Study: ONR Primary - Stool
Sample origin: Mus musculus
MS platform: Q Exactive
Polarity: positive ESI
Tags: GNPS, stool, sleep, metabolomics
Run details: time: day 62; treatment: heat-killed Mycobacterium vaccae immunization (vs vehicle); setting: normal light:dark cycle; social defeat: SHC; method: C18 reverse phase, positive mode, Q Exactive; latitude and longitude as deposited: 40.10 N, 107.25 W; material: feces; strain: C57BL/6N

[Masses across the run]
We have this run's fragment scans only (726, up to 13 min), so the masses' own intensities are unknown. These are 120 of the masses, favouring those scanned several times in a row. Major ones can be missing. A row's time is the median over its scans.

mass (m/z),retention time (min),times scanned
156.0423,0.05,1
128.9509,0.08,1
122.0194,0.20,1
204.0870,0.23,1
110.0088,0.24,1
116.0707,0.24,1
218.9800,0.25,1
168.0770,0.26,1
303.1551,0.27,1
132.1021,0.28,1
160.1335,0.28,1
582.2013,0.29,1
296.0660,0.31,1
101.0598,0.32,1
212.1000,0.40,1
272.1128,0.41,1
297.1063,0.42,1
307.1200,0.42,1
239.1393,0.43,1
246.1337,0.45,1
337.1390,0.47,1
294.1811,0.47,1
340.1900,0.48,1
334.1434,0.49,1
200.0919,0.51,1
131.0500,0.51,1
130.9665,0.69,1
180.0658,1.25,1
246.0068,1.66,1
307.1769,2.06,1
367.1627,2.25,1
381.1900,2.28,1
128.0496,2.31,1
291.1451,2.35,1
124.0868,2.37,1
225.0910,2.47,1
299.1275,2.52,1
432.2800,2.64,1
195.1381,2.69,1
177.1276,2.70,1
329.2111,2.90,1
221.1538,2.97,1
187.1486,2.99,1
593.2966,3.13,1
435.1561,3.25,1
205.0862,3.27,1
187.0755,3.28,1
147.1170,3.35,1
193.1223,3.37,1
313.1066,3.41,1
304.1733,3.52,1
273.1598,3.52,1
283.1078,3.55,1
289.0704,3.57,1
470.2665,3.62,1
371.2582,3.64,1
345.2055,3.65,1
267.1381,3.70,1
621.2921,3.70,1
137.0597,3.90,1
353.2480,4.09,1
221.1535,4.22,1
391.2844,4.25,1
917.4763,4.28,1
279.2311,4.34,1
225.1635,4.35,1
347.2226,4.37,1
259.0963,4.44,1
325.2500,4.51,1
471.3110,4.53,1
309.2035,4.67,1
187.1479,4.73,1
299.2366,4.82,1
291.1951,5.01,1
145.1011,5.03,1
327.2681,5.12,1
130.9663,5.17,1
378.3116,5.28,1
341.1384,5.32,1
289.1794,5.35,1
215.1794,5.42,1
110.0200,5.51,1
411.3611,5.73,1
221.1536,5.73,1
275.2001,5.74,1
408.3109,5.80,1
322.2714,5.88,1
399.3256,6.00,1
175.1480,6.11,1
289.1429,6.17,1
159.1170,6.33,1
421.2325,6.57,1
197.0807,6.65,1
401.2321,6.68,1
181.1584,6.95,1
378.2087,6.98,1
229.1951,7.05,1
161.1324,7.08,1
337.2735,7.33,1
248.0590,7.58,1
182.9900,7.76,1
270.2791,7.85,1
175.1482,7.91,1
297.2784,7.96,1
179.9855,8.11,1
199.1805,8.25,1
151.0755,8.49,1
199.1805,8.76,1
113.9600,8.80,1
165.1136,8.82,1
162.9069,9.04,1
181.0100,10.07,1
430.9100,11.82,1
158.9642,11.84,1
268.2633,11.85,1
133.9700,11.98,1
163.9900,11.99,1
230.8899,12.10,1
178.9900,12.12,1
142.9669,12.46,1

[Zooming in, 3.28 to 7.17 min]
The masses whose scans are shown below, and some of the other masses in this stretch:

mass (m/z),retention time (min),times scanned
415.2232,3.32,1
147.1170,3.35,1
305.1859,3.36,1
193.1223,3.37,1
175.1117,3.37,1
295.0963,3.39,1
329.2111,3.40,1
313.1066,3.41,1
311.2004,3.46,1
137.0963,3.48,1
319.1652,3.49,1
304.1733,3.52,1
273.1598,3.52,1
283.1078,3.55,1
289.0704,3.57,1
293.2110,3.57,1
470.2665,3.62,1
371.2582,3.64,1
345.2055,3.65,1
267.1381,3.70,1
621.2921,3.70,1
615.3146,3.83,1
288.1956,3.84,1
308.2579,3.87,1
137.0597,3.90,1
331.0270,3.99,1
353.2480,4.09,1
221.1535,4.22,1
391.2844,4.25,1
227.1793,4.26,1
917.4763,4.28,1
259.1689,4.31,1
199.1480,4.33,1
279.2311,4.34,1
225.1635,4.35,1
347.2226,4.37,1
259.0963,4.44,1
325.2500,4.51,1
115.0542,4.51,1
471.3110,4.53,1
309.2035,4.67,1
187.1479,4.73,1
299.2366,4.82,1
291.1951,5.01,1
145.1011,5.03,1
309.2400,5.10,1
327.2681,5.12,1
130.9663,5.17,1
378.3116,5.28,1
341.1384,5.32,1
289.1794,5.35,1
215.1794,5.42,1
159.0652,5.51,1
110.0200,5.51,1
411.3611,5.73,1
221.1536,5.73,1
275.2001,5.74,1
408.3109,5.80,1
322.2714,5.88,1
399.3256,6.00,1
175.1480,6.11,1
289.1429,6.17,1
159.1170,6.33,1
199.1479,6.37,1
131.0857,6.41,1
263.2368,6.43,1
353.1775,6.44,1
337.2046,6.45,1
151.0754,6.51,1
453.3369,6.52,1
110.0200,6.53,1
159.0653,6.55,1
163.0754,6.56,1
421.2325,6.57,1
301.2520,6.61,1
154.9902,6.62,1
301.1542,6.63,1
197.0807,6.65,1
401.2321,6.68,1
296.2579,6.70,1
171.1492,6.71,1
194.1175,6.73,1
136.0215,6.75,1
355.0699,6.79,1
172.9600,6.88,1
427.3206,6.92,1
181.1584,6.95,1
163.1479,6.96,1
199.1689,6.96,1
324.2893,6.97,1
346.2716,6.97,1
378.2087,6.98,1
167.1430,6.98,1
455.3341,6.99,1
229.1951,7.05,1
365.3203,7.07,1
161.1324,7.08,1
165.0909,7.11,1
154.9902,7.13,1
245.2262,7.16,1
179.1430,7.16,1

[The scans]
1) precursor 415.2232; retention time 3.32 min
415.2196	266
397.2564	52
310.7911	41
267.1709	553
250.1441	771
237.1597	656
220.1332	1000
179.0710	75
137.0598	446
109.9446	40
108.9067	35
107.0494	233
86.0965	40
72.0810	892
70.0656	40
C23H31N2O5+; most likely C23H30N2O5 as [M+H]+. No structure assigned. Class: Phenols.
Peak assignments: 72.0810 = C4H10N+ | 107.0494 = C7H7O+ | 137.0598 = C8H9O2+ | 179.0710 = C10H11O3+ | 220.1332 = C13H18NO2+ (C10H13NO3 lost) | 237.1597 = C13H21N2O2+ (C10H10O3 lost) | 250.1441 = C14H20NO3+ (C9H11NO2 lost) | 267.1709 = C14H23N2O3+ (C9H8O2 lost) | 415.2196 = C23H31N2O5+ precursor
Ranked candidates for C23H30N2O5 [M+H]+: COc1cc(CCC(=O)NCCCCNC(=O)CCc2ccc(O)cc2)ccc1O (in silico), p=0.21 | none of these, p=0.79

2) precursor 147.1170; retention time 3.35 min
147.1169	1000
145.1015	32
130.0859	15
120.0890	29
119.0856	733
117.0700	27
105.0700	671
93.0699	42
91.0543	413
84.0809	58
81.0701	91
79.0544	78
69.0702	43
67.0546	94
The ion is C11H15+.
Peak assignments: 67.0546 = C5H7+ (C6H8 lost) | 69.0702 = C5H9+ (C6H6 lost) | 79.0544 = C6H7+ (C5H8 lost) | 81.0701 = C6H9+ (C5H6 lost) | 91.0543 = C7H7+ (C4H8 lost) | 93.0699 = C7H9+ (C4H6 lost) | 105.0700 = C8H9+ (C3H6 lost) | 119.0856 = C9H11+ (C2H4 lost) | 147.1169 = C11H15+ precursor

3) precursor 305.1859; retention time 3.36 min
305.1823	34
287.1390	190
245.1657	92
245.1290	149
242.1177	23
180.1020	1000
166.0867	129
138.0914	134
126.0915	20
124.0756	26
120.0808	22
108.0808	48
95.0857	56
Ion formula probably C17H25N2O3+.
Peak assignments: 95.0857 = C7H11+ | 108.0808 = C7H10N+ (C10H15NO3 lost) | 138.0914 = C8H12NO+ (C9H13NO2 lost) | 166.0867 = C9H12NO2+ (C8H13NO lost) | 180.1020 = C10H14NO2+ (C7H11NO lost) | 245.1290 = C14H17N2O2+ (C3H8O lost) | 245.1657 = C15H21N2O+ (C2H4O2 lost)

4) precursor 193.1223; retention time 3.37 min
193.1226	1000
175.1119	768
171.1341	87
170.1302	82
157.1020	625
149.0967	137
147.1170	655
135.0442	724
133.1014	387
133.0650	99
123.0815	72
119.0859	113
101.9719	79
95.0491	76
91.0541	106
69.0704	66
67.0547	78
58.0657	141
The ion is C12H17O2+.
Peak assignments: 67.0547 = C5H7+ (C7H10O2 lost) | 69.0704 = C5H9+ (C7H8O2 lost) | 91.0541 = C7H7+ (C5H10O2 lost) | 95.0491 = C6H7O+ (C6H10O lost) | 119.0859 = C9H11+ (C3H6O2 lost) | 123.0815 = C8H11O+ (C4H6O lost) | 133.0650 = C9H9O+ (C3H8O lost) | 133.1014 = C10H13+ (C2H4O2 lost) | 135.0442 = C8H7O2+ (C4H10 lost) | 147.1170 = C11H15+ (CH2O2 lost) | 149.0967 = C10H13O+ (C2H4O lost) | 157.1020 = C12H13+ (2 H2O lost) | 175.1119 = C12H15O+ (H2O lost) | 193.1226 = C12H17O2+ precursor

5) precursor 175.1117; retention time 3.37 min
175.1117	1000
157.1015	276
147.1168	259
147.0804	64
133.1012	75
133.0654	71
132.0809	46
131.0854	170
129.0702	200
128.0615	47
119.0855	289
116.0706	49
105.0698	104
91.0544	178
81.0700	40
The ion is C12H15O+.
Peak assignments: 81.0700 = C6H9+ (C6H6O lost) | 91.0544 = C7H7+ (C5H8O lost) | 105.0698 = C8H9+ (C4H6O lost) | 119.0855 = C9H11+ (C3H4O lost) | 128.0615 = C10H8+• | 129.0702 = C10H9+ (C2H6O lost) | 131.0854 = C10H11+ (C2H4O lost) | 133.0654 = C9H9O+ (C3H6 lost) | 133.1012 = C10H13+ (C2H2O lost) | 147.0804 = C10H11O+ (C2H4 lost) | 147.1168 = C11H15+ (CO lost) | 157.1015 = C12H13+ (H2O lost) | 175.1117 = C12H15O+ precursor

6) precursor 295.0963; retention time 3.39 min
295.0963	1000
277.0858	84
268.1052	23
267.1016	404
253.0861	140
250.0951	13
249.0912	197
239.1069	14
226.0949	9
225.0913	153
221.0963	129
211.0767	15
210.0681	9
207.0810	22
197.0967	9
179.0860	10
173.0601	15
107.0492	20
The ion is C18H15O4+.
Peak assignments: 107.0492 = C7H7O+ (C11H8O3 lost) | 207.0810 = C15H11O+ (C3H4O3 lost) | 221.0963 = C16H13O+ (C2H2O3 lost) | 225.0913 = C15H13O2+ (C3H2O2 lost) | 249.0912 = C17H13O2+ (CH2O2 lost) | 253.0861 = C16H13O3+ (C2H2O lost) | 267.1016 = C17H15O3+ (CO lost) | 277.0858 = C18H13O3+ (H2O lost) | 295.0963 = C18H15O4+ precursor

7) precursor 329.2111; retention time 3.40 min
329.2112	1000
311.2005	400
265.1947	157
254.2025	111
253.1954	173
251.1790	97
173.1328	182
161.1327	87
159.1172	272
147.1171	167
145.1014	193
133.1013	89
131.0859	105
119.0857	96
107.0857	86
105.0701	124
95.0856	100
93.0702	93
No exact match. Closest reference: Gitoxigenin, CC12CCC(O)CC1CCC1C2CCC2(C)C(C3=CC(=O)OC3)C(O)CC12O ([M+H-H2O]+ 373.2373), shifted by -44.0262 (-C2H4O). Ion formula C21H29O3+. The link is tentative.
Peak assignments: 93.0702 = C7H9+ | 95.0856 = C7H11+ | 105.0701 = C8H9+ | 107.0857 = C8H11+ | 119.0857 = C9H11+ | 131.0859 = C10H11+ (C11H18O3 lost) | 133.1013 = C10H13+ (C11H16O3 lost) | 145.1014 = C11H13+ (C10H16O3 lost) | 147.1171 = C11H15+ (C10H14O3 lost) | 159.1172 = C12H15+ (C9H14O3 lost) | 161.1327 = C12H17+ (C9H12O3 lost) | 173.1328 = C13H17+ (C8H12O3 lost) | 265.1947 = C20H25+ (CH2O2 + H2O lost) | 311.2005 = C21H27O2+ (H2O lost) | 329.2112 = C21H29O3+ precursor

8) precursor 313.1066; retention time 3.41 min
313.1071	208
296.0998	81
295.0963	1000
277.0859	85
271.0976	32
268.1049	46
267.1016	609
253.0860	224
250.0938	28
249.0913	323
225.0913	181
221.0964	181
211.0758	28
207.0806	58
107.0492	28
C18H17O5+; most likely C18H16O5 as [M+H]+. No structure assigned.
Peak assignments: 207.0806 = C15H11O+ (C3H6O4 lost) | 221.0964 = C16H13O+ (C2H4O4 lost) | 225.0913 = C15H13O2+ (C3H4O3 lost) | 249.0913 = C17H13O2+ (CH2O2 + H2O lost) | 253.0860 = C16H13O3+ (C2H4O2 lost) | 267.1016 = C17H15O3+ (CH2O2 lost) | 277.0859 = C18H13O3+ (2 H2O lost) | 295.0963 = C18H15O4+ (H2O lost) | 313.1071 = C18H17O5+ precursor

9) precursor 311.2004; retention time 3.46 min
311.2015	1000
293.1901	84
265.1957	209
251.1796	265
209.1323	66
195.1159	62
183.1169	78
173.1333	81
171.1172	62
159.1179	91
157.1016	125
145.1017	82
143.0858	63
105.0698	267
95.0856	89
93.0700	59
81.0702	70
The ion is C21H27O2+.
Peak assignments: 81.0702 = C6H9+ | 93.0700 = C7H9+ | 95.0856 = C7H11+ | 105.0698 = C8H9+ | 143.0858 = C11H11+ (C10H16O2 lost) | 145.1017 = C11H13+ (C10H14O2 lost) | 157.1016 = C12H13+ (C9H14O2 lost) | 159.1179 = C12H15+ (C9H12O2 lost) | 171.1172 = C13H15+ (C8H12O2 lost) | 173.1333 = C13H17+ (C8H10O2 lost) | 183.1169 = C14H15+ (C7H12O2 lost) | 209.1323 = C16H17+ (C5H10O2 lost) | 251.1796 = C19H23+ (C2H4O2 lost) | 265.1957 = C20H25+ (CH2O2 lost) | 293.1901 = C21H25O+ (H2O lost) | 311.2015 = C21H27O2+ precursor

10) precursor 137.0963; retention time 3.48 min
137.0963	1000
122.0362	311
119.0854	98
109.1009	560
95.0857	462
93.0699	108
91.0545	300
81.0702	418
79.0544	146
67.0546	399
The ion is C9H13O+.
Peak assignments: 67.0546 = C5H7+ (C4H6O lost) | 79.0544 = C6H7+ (C3H6O lost) | 81.0702 = C6H9+ (C3H4O lost) | 91.0545 = C7H7+ (C2H6O lost) | 93.0699 = C7H9+ (C2H4O lost) | 95.0857 = C7H11+ (C2H2O lost) | 109.1009 = C8H13+ (CO lost) | 119.0854 = C9H11+ (H2O lost) | 137.0963 = C9H13O+ precursor

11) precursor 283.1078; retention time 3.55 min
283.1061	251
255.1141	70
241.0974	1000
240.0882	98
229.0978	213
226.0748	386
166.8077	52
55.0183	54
Ion formula probably C16H15N2O3+. Another ion of the same compound would help confirm this.
Peak assignments: 55.0183 = C3H3O+ | 226.0748 = C13H10N2O2+• | 229.0978 = C13H13N2O2+ (C3H2O lost) | 241.0974 = C14H13N2O2+ (C2H2O lost) | 255.1141 = C15H15N2O2+ (CO lost) | 283.1061 = C16H15N2O3+ precursor

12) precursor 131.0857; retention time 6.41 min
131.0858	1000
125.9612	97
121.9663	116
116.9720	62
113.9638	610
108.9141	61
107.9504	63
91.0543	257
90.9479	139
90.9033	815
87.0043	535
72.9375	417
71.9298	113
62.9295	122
Ion formula probably C10H11+. Some main peaks are unassigned, so the spectrum may be mixed.

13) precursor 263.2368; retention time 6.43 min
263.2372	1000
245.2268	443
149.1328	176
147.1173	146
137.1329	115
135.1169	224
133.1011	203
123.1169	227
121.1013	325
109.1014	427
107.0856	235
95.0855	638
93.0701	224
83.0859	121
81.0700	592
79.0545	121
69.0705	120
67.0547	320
The ion is C18H31O+. Class: Fatty Acyls.
Peak assignments: 67.0547 = C5H7+ (C13H24O lost) | 69.0705 = C5H9+ (C13H22O lost) | 79.0545 = C6H7+ (C12H24O lost) | 81.0700 = C6H9+ (C12H22O lost) | 83.0859 = C6H11+ (C12H20O lost) | 93.0701 = C7H9+ (C11H22O lost) | 95.0855 = C7H11+ (C11H20O lost) | 107.0856 = C8H11+ (C10H20O lost) | 109.1014 = C8H13+ (C10H18O lost) | 121.1013 = C9H13+ (C9H18O lost) | 123.1169 = C9H15+ (C9H16O lost) | 133.1011 = C10H13+ (C8H18O lost) | 135.1169 = C10H15+ (C8H16O lost) | 137.1329 = C10H17+ (C8H14O lost) | 147.1173 = C11H15+ (C7H16O lost) | 149.1328 = C11H17+ (C7H14O lost) | 245.2268 = C18H29+ (H2O lost) | 263.2372 = C18H31O+ precursor

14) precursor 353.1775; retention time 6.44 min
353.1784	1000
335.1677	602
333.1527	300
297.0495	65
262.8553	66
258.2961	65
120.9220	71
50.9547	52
C20H22FN4O+; most likely C20H21FN4O as [M+H]+. No structure assigned. This scan alone may not settle the call.
Peak assignments: 335.1677 = C20H20FN4+ (H2O lost) | 353.1784 = C20H22FN4O+ precursor

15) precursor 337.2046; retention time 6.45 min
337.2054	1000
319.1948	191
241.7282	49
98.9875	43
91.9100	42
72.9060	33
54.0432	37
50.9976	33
Losses from the precursor: H2O to 319.1948. Tentative formulas, best first: C19H30ClN2O+, score 0.14.

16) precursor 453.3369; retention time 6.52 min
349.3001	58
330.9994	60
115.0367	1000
Ion formula probably C30H45O3+. Another ion of the same compound would help confirm this.

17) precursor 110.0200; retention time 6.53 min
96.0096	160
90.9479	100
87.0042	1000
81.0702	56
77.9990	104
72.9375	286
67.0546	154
Unknown.

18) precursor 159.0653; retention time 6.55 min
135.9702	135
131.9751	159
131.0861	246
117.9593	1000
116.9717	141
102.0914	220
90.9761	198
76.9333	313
Ion formula probably C7H11O4+. This spectrum alone may not be enough to confirm it.

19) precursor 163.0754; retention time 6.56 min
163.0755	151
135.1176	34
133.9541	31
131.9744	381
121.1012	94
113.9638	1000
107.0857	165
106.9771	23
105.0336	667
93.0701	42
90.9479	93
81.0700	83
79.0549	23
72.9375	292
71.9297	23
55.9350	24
The ion is C10H11O2+. Some main peaks are unassigned, so the spectrum may be mixed.

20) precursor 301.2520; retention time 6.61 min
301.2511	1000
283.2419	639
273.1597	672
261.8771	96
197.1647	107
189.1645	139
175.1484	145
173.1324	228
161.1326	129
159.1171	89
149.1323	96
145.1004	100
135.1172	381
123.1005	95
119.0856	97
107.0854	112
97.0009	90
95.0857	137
The ion is C21H33O+.
Peak assignments: 95.0857 = C7H11+ | 107.0854 = C8H11+ (C13H22O lost) | 119.0856 = C9H11+ (C12H22O lost) | 135.1172 = C10H15+ (C11H18O lost) | 145.1004 = C11H13+ (C10H20O lost) | 149.1323 = C11H17+ (C10H16O lost) | 159.1171 = C12H15+ (C9H18O lost) | 161.1326 = C12H17+ (C9H16O lost) | 173.1324 = C13H17+ (C8H16O lost) | 175.1484 = C13H19+ (C8H14O lost) | 189.1645 = C14H21+ (C7H12O lost) | 283.2419 = C21H31+ (H2O lost) | 301.2511 = C21H33O+ precursor

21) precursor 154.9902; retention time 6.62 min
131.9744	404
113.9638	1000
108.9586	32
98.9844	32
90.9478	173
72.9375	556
Reads as inorganic or metal-containing ion.

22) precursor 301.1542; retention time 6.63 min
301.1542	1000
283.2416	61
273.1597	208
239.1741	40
C17H21N2O3+; most likely C17H20N2O3 as [M+H]+. No structure assigned.
Peak assignments: 273.1597 = C16H21N2O2+ (CO lost) | 301.1542 = C17H21N2O3+ precursor

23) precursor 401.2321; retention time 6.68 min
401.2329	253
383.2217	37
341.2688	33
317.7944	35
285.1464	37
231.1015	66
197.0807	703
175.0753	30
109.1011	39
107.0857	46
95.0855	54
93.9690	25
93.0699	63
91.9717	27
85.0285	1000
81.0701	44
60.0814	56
The ion is C24H33O5+. This scan alone may not settle the call.
Peak assignments: 81.0701 = C6H9+ | 85.0285 = C4H5O2+ | 93.0699 = C7H9+ | 95.0855 = C7H11+ | 107.0857 = C8H11+ | 197.0807 = C10H13O4+ | 231.1015 = C14H15O3+ (C10H18O2 lost) | 401.2329 = C24H33O5+ precursor

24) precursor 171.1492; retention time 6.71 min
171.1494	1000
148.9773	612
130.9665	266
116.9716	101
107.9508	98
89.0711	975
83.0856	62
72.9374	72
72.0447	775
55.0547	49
[M+H]+ of C9H18N2O; best candidate, uncertain: 3-Cyclohexyl-1,1-dimethylurea, CN(C)C(=O)NC1CCCCC1.
Peak assignments: 55.0547 = C4H7+ (C5H12N2O lost) | 72.0447 = C3H6NO+ (C6H13N lost) | 83.0856 = C6H11+ (C3H8N2O lost) | 89.0711 = C3H9N2O+ (C6H10 lost) | 171.1494 = C9H19N2O+ precursor
Ranked candidates for C9H18N2O [M+H]+: 3-Cyclohexyl-1,1-dimethylurea, CN(C)C(=O)NC1CCCCC1, p=0.58 | none of these, p=0.42

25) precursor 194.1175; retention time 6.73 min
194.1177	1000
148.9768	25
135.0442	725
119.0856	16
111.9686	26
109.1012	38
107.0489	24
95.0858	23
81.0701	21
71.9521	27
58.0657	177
[M]+ of C11H16NO2; best candidate, uncertain: (4-carboxyphenyl)methyl-trimethylazanium, C[N+](C)(C)Cc1ccc(C(=O)O)cc1.
Peak assignments: 58.0657 = C3H8N+ (C8H8O2 lost) | 109.1012 = C8H13+ (C3H3NO2 lost) | 135.0442 = C8H7O2+ (C3H9N lost) | 194.1177 = C11H16NO2+ precursor
Ranked candidates for C11H16NO2 [M]+: (4-carboxyphenyl)methyl-trimethylazanium, C[N+](C)(C)Cc1ccc(C(=O)O)cc1, p=0.57 | (3-carboxyphenyl)methyl-trimethylazanium, C[N+](C)(C)Cc1cccc(C(=O)O)c1, p=0.06 | none of these, p=0.37

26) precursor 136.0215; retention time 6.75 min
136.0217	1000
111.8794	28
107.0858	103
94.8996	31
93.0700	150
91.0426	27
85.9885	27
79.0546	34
Unassigned.

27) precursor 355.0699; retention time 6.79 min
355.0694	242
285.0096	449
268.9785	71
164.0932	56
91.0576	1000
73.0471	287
Reads as siloxane background ion.

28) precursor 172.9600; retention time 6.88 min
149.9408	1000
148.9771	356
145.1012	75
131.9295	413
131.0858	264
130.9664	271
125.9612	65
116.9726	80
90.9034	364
Reads as inorganic or metal-containing ion.

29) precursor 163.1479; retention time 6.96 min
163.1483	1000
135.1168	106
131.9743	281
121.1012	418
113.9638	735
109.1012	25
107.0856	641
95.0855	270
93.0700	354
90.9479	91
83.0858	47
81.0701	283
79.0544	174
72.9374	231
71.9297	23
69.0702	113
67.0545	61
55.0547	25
The ion is C12H19+. Possibly formed in the source.
Peak assignments: 67.0545 = C5H7+ (C7H12 lost) | 69.0702 = C5H9+ (C7H10 lost) | 79.0544 = C6H7+ (C6H12 lost) | 81.0701 = C6H9+ (C6H10 lost) | 83.0858 = C6H11+ (C6H8 lost) | 93.0700 = C7H9+ (C5H10 lost) | 95.0855 = C7H11+ (C5H8 lost) | 107.0856 = C8H11+ (C4H8 lost) | 121.1012 = C9H13+ (C3H6 lost) | 135.1168 = C10H15+ (C2H4 lost) | 163.1483 = C12H19+ precursor

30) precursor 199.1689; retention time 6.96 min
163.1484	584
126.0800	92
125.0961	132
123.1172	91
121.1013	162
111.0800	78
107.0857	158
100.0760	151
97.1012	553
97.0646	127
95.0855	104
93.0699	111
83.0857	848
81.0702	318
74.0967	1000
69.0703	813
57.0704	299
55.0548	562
The ion is C12H23O2+.
Peak assignments: 55.0548 = C4H7+ (C8H16O2 lost) | 57.0704 = C4H9+ (C8H14O2 lost) | 69.0703 = C5H9+ (C7H14O2 lost) | 81.0702 = C6H9+ (C6H14O2 lost) | 83.0857 = C6H11+ (C6H12O2 lost) | 93.0699 = C7H9+ | 95.0855 = C7H11+ (C5H12O2 lost) | 97.0646 = C6H9O+ (C6H14O lost) | 97.1012 = C7H13+ (C5H10O2 lost) | 107.0857 = C8H11+ | 111.0800 = C7H11O+ (C5H12O lost) | 121.1013 = C9H13+ | 123.1172 = C9H15+ (C3H8O2 lost) | 125.0961 = C8H13O+ (C4H10O lost) | 163.1484 = C12H19+ (2 H2O lost)

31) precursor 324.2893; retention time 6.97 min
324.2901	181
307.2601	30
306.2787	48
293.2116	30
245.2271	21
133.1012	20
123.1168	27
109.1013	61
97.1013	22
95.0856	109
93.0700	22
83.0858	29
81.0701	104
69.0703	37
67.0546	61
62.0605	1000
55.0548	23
Lipid NAE 18:2 (C20H37NO2, [M+H]+); chains and positions are not fixed.
Peak assignments: 62.0605 = C2H8NO+ | 67.0546 = C5H7+ | 81.0701 = C6H9+ | 95.0856 = C7H11+ | 109.1013 = C8H13+ | 306.2787 = C20H36NO+ (H2O lost) | 324.2901 = C20H38NO2+ precursor

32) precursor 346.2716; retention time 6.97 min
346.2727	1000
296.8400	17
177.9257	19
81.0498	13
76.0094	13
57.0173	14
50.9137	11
Elutes with scan 31, and together they fit one molecule, C20H37NO2, as [M+H]+ there and [M+Na]+ here. So this ion is probably C20H37NNaO2+.

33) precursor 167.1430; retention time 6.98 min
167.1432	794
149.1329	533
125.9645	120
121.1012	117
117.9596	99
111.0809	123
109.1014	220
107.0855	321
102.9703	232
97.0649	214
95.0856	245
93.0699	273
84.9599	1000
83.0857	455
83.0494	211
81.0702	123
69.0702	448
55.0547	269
The ion is C11H19O+.
Peak assignments: 55.0547 = C4H7+ (C7H12O lost) | 69.0702 = C5H9+ (C6H10O lost) | 81.0702 = C6H9+ (C5H10O lost) | 83.0494 = C5H7O+ (C6H12 lost) | 83.0857 = C6H11+ (C5H8O lost) | 93.0699 = C7H9+ (C4H10O lost) | 95.0856 = C7H11+ (C4H8O lost) | 97.0649 = C6H9O+ (C5H10 lost) | 107.0855 = C8H11+ (C3H8O lost) | 109.1014 = C8H13+ (C3H6O lost) | 111.0809 = C7H11O+ (C4H8 lost) | 121.1012 = C9H13+ (C2H6O lost) | 149.1329 = C11H17+ (H2O lost) | 167.1432 = C11H19O+ precursor

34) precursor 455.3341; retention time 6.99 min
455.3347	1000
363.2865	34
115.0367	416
C24H48NaO6+; most likely C24H48O6 as [M+Na]+. No structure assigned.
Peak assignments: 115.0367 = C3H8NaO3+ | 363.2865 = C21H40NaO3+ (C3H8O3 lost) | 455.3347 = C24H48NaO6+ precursor

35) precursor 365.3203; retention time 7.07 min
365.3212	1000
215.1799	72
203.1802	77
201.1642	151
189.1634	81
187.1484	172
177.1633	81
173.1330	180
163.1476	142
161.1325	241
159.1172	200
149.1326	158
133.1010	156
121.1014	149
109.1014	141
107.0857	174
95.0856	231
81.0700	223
Ion formula probably C27H41+. Class: Steroids and steroid derivatives.
Peak assignments: 81.0700 = C6H9+ | 95.0856 = C7H11+ | 107.0857 = C8H11+ | 109.1014 = C8H13+ | 121.1014 = C9H13+ | 133.1010 = C10H13+ | 149.1326 = C11H17+ | 159.1172 = C12H15+ | 161.1325 = C12H17+ | 163.1476 = C12H19+ | 173.1330 = C13H17+ (C14H24 lost) | 177.1633 = C13H21+ (C14H20 lost) | 187.1484 = C14H19+ (C13H22 lost) | 189.1634 = C14H21+ (C13H20 lost) | 201.1642 = C15H21+ (C12H20 lost) | 203.1802 = C15H23+ (C12H18 lost) | 215.1799 = C16H23+ (C11H18 lost) | 365.3212 = C27H41+ precursor

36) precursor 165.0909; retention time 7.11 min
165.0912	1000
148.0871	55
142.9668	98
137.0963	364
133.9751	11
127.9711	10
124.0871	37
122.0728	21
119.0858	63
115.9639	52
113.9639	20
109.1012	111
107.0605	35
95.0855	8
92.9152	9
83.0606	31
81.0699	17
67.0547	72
[M+H]+ of C10H12O2; best candidate, uncertain: Duroquinone, CC1=C(C)C(=O)C(C)=C(C)C1=O.
Peak assignments: 67.0547 = C5H7+ (C5H6O2 lost) | 81.0699 = C6H9+ (C4H4O2 lost) | 109.1012 = C8H13+ (C2O2 lost) | 119.0858 = C9H11+ (CH2O2 lost) | 137.0963 = C9H13O+ (CO lost) | 165.0912 = C10H13O2+ precursor
Ranked candidates for C10H12O2 [M+H]+: Duroquinone, CC1=C(C)C(=O)C(C)=C(C)C1=O, p=0.62 | CC1=C2CCC(C)C=C2OC1=O, p=0.04 | none of these, p=0.34

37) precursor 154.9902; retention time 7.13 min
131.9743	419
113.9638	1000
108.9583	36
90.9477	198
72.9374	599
Reads as inorganic or metal-containing ion.

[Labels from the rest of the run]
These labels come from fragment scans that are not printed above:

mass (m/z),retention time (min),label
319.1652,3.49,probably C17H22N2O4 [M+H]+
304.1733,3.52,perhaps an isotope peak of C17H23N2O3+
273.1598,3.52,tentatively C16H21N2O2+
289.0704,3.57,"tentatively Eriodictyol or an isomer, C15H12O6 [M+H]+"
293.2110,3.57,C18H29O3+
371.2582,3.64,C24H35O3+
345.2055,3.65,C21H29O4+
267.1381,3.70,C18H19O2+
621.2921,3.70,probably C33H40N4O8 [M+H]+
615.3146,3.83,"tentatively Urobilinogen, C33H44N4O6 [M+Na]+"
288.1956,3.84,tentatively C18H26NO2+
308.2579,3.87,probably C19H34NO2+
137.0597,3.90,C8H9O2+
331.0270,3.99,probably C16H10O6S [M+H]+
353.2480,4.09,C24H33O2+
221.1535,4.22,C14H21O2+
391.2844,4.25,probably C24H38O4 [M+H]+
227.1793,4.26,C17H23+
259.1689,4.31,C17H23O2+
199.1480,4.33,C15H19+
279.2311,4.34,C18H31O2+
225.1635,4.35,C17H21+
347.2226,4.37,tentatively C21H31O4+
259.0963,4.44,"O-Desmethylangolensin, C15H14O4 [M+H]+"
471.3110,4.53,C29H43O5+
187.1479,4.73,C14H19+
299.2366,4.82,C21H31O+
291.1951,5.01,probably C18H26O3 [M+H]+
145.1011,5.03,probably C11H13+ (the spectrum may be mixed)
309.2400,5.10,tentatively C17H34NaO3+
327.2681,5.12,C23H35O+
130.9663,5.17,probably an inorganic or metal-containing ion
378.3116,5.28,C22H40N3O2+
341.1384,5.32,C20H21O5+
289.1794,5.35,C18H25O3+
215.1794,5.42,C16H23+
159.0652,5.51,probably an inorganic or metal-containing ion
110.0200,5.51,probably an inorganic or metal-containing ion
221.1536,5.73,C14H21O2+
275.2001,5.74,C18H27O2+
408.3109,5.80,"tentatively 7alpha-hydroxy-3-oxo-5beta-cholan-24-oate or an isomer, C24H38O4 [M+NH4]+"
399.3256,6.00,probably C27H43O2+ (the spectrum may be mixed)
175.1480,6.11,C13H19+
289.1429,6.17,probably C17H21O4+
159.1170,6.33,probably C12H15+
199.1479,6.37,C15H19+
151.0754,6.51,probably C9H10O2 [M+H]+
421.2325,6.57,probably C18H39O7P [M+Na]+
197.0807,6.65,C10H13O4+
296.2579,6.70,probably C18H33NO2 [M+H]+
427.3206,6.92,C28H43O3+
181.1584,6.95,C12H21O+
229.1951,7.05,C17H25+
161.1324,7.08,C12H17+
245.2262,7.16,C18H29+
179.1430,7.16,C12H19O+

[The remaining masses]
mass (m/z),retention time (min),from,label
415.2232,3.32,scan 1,probably C23H30N2O5 [M+H]+
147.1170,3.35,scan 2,C11H15+
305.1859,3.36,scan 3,tentatively C17H25N2O3+
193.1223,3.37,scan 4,C12H17O2+
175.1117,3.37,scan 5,C12H15O+
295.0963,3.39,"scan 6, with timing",probably [M+H-H2O]+ of the molecule that gives 313.1066 (C18H16O5)
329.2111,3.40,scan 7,C21H29O3+
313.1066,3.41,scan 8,probably C18H16O5 [M+H]+
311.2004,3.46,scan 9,C21H27O2+
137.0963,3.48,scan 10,C9H13O+
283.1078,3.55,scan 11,tentatively C16H15N2O3+
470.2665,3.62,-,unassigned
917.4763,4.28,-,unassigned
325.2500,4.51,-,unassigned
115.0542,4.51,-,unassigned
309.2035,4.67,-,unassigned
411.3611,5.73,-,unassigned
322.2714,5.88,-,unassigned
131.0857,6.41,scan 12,tentatively C10H11+ (the spectrum may be mixed)
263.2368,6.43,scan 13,C18H31O+
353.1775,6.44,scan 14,probably C20H21FN4O [M+H]+
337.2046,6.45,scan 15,unassigned
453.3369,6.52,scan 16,tentatively C30H45O3+
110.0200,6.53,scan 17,unassigned
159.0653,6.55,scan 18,tentatively C7H11O4+
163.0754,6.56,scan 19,probably C10H11O2+ (the spectrum may be mixed)
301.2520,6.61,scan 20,C21H33O+
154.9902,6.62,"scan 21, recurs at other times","probably an inorganic or metal-containing ion (perhaps background, or a peak's tail)"
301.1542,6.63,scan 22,probably C17H20N2O3 [M+H]+
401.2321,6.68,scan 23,probably C24H33O5+
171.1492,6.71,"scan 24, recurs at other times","tentatively 3-Cyclohexyl-1,1-dimethylurea, C9H18N2O [M+H]+ (perhaps background, or a peak's tail)"
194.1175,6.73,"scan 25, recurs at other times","tentatively (4-carboxyphenyl)methyl-trimethylazanium, C11H16NO2 [M]+, usually a lab contaminant (perhaps background, or a peak's tail)"
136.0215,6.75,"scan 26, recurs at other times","unassigned (perhaps background, or a peak's tail)"
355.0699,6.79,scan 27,probably a siloxane background ion
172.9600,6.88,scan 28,probably an inorganic or metal-containing ion
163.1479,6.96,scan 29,C12H19+
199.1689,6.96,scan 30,C12H23O2+
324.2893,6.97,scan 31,"NAE 18:2, C20H37NO2 [M+H]+"
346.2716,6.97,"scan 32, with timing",probably [M+Na]+ of the molecule that gives 324.2893 (NAE 18:2)
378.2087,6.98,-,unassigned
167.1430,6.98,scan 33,C11H19O+
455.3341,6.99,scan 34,probably C24H48O6 [M+Na]+
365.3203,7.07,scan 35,tentatively C27H41+
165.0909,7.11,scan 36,"tentatively Duroquinone, C10H12O2 [M+H]+"
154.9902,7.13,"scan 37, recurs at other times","probably an inorganic or metal-containing ion (perhaps background, or a peak's tail)"

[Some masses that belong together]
- At 3.41 min, 2 masses probably come from one molecule, C18H16O5: 313.1066 [M+H]+ and 295.0963 [M+H-H2O]+.
- At 6.97 min, 2 masses probably come from one molecule, NAE 18:2 (C20H37NO2): 324.2893 [M+H]+ and 346.2716 [M+Na]+.